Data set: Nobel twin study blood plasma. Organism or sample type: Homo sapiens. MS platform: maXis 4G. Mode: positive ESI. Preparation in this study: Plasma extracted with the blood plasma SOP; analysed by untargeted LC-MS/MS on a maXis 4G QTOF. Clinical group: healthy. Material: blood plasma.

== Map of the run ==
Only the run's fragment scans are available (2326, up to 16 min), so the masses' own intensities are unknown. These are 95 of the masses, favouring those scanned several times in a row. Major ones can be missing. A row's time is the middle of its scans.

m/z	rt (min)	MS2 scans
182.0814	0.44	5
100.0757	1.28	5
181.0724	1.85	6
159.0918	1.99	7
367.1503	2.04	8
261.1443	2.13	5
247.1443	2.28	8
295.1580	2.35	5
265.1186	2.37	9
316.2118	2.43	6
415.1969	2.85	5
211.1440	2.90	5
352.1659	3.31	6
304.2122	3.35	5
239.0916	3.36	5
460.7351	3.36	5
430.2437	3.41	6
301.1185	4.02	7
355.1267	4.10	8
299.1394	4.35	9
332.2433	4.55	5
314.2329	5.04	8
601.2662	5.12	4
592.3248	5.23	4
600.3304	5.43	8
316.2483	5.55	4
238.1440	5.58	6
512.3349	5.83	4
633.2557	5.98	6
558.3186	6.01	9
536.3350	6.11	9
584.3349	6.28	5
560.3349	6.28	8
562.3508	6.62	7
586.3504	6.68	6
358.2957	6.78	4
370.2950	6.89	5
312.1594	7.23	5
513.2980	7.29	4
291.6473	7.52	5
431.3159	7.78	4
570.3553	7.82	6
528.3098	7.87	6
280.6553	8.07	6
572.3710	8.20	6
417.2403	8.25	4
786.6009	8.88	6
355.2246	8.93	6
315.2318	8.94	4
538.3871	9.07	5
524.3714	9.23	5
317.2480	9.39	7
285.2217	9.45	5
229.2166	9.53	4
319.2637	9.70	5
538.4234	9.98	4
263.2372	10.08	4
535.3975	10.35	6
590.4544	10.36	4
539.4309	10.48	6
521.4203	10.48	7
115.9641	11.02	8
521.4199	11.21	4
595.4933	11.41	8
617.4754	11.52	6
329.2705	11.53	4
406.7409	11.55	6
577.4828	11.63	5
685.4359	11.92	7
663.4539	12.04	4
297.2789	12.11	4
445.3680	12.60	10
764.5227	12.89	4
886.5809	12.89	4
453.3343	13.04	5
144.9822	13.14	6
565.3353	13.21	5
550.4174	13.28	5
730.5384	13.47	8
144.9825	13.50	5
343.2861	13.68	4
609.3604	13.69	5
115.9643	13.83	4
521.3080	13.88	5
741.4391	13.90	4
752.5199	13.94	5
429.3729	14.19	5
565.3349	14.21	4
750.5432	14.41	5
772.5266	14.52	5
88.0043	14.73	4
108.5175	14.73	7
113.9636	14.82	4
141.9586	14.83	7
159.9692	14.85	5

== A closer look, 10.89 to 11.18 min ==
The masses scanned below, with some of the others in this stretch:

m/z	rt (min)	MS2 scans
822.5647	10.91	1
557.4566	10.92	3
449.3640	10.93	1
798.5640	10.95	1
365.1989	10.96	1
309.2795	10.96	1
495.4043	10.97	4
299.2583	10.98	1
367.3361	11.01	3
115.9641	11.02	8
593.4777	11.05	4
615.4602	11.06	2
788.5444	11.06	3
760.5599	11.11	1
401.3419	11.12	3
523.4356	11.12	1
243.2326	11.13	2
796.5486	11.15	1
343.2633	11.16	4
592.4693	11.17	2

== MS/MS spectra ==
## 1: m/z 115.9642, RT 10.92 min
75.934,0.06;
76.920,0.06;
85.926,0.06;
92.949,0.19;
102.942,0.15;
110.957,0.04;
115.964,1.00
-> Reads as inorganic or metal-containing ion.

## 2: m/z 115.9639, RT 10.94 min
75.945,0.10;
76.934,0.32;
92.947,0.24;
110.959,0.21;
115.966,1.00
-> Reads as inorganic or metal-containing ion.

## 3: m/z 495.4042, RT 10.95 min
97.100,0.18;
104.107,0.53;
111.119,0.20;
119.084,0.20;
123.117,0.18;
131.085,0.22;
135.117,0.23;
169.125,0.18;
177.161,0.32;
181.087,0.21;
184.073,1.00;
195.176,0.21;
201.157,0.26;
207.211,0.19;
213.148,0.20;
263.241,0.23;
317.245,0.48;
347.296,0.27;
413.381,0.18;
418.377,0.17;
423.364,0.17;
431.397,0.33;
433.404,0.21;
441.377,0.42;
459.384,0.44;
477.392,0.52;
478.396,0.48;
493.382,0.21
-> Neutral losses: 2 H2O to 459.384. Low-mass fragments fit 135.117 C10H15+, 123.117 C9H15+, 104.107 C5H14NO+. Often a marker: 104.107 (choline); isomers are possible.

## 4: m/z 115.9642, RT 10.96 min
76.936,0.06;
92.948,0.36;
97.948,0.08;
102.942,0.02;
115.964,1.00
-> Reads as inorganic or metal-containing ion.

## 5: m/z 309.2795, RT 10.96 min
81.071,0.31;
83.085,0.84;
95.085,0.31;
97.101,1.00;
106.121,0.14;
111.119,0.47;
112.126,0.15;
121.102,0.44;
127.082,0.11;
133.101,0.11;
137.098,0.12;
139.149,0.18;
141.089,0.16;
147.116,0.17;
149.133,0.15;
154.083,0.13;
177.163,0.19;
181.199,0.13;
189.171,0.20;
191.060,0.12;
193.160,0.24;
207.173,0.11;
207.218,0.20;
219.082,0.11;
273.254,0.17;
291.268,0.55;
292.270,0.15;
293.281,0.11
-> Composition C20H37O2+; not identified further.
Assigned peaks:
  m/z 291.268 C20H35O+
  m/z 177.163 C13H21+
  m/z 149.133 C11H17+
  m/z 147.116 C11H15+
  m/z 139.149 C10H19+
  m/z 133.101 C10H13+
  m/z 121.102 C9H13+
  m/z 97.101 C7H13+
  m/z 95.085 C7H11+
  m/z 83.085 C6H11+
  m/z 81.071 C6H9+

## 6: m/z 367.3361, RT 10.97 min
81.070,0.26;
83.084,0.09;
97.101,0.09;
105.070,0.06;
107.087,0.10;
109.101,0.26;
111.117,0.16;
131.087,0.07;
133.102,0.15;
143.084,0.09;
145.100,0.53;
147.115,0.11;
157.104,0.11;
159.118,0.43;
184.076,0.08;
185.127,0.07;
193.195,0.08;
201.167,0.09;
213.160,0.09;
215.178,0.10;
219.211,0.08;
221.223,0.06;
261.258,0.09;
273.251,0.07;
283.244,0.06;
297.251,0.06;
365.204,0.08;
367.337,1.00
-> Composition C27H43+; not identified further. Likely class: Steroids and steroid derivatives.
Assigned peaks:
  m/z 367.337 C27H43+ precursor
  m/z 261.258 C19H33+
  m/z 219.211 C16H27+
  m/z 215.178 C16H23+
  m/z 193.195 C14H25+
  m/z 159.118 C12H15+
  m/z 133.102 C10H13+
  m/z 131.087 C10H11+
  m/z 111.117 C8H15+
  m/z 109.101 C8H13+
  m/z 105.070 C8H9+
  m/z 97.101 C7H13+
  m/z 81.070 C6H9+

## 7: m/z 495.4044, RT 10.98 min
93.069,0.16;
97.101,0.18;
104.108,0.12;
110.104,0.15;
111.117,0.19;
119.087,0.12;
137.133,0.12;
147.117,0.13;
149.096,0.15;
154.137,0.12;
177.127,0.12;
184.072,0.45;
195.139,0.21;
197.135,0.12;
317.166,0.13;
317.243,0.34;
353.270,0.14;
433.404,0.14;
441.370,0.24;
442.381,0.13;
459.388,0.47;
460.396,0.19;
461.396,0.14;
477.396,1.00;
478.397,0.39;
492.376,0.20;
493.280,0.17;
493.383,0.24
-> Low-mass fragments fit 149.096 C10H13O+, 147.117 C11H15+, 111.117 C8H15+, 97.101 C7H13+.

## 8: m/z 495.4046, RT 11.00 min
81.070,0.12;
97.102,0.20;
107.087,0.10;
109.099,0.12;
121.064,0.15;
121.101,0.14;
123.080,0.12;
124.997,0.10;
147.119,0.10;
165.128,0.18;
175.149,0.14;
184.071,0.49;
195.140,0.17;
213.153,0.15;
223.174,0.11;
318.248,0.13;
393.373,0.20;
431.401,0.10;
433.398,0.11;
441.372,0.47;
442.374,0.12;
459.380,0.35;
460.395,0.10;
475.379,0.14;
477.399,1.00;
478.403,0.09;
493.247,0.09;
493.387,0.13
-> Neutral losses: 3 H2O to 441.372. Low-mass fragments fit 123.080 C8H11O+, 121.101 C9H13+, 121.064 C8H9O+, 97.102 C7H13+, 81.070 C6H9+.

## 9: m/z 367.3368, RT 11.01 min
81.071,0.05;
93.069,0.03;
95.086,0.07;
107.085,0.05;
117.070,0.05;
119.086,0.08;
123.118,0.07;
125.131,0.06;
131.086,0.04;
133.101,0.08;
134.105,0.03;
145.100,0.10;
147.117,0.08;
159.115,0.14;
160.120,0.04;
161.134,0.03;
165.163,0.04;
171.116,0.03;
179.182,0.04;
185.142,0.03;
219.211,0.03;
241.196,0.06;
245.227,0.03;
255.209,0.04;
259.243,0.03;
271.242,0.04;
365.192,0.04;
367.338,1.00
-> Tentative composition C27H43+.

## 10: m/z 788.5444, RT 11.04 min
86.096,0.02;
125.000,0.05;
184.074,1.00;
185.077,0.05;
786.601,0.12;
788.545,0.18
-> Likely the lipid PS 36:2 (C42H78NO10P, [M+H]+).
Assigned peaks:
  m/z 788.545 C42H79NO10P+ precursor
  m/z 184.074 C5H15NO4P+
  m/z 125.000 C2H6O4P+

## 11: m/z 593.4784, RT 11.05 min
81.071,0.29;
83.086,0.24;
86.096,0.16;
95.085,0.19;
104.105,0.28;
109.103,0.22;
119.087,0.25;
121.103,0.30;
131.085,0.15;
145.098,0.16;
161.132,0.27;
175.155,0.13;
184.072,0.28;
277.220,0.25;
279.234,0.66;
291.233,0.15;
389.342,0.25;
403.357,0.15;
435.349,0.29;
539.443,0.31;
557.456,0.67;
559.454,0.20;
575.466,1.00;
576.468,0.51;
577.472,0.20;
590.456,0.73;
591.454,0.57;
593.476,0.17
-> Neutral losses: H2O to 575.466. Low-mass fragments fit 161.132 C12H17+, 145.098 C6H13N2O2+, 131.085 C10H11+, 95.085 C7H11+, 86.096 C5H12N+, 83.086 C6H11+.

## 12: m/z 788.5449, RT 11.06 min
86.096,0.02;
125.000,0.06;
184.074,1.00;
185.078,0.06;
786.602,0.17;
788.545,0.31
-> Likely the lipid PS 36:2 (C42H78NO10P, [M+H]+).
Assigned peaks:
  m/z 788.545 C42H79NO10P+ precursor
  m/z 184.074 C5H15NO4P+
  m/z 125.000 C2H6O4P+

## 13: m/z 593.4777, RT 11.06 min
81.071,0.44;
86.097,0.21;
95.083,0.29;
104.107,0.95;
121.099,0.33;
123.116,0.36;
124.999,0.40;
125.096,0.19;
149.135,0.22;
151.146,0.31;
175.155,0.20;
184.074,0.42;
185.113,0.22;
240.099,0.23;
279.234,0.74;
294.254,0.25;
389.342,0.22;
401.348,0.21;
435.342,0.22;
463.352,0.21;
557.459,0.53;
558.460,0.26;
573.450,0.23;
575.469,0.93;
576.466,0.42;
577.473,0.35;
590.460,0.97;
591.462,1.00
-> Low-mass fragments fit 125.096 C8H13O+, 104.107 C5H14NO+, 86.097 C5H12N+. Often a marker: 104.107 (choline); isomers are possible.

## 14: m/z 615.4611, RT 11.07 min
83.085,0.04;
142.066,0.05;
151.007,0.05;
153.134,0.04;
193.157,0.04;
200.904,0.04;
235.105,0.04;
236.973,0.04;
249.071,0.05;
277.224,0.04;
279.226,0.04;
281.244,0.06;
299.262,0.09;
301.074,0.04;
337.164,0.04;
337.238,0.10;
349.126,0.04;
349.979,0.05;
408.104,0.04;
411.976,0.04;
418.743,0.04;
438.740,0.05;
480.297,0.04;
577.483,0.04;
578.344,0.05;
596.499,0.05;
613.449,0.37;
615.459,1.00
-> Tentative composition C36H64NaO6+. A better scan would help confirm this.

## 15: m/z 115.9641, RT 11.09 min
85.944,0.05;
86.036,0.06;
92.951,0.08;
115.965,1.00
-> Reads as inorganic or metal-containing ion. A better scan would help confirm this.

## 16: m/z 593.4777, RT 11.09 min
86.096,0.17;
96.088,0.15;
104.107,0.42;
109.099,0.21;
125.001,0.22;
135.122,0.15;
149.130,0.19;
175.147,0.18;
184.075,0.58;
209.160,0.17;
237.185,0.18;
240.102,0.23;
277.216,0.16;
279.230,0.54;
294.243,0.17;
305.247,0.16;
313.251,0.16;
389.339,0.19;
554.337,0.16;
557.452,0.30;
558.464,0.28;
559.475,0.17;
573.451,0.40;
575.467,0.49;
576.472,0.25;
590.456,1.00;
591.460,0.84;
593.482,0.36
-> Neutral losses: H2O to 575.467. Low-mass fragments fit 104.107 C5H14NO+, 86.096 C5H12N+. Often a marker: 104.107 (choline); isomers are possible.

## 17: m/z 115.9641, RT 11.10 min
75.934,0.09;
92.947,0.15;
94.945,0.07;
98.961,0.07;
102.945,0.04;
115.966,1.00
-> Reads as inorganic or metal-containing ion.

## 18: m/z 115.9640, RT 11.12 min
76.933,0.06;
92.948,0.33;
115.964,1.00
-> Reads as inorganic or metal-containing ion. A better scan would help confirm this.

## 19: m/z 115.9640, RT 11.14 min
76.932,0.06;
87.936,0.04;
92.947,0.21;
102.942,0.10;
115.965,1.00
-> Reads as inorganic or metal-containing ion.

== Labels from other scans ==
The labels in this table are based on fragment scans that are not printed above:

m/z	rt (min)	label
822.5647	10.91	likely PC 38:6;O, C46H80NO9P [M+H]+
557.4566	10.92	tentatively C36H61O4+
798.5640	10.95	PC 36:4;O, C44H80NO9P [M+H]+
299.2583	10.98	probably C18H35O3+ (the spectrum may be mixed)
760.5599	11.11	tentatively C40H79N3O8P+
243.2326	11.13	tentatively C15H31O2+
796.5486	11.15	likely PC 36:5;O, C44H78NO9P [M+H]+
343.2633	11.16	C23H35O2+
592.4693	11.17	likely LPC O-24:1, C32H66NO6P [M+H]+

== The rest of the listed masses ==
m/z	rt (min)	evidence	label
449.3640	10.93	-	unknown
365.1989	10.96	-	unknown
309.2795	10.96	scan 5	C20H37O2+
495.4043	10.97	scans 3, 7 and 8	unknown
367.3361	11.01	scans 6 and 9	C27H43+
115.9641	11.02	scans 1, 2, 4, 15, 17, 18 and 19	probably an inorganic or metal-containing ion
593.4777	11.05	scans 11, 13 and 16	unknown
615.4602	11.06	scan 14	tentatively C36H64NaO6+
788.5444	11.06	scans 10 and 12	likely PS 36:2, C42H78NO10P [M+H]+
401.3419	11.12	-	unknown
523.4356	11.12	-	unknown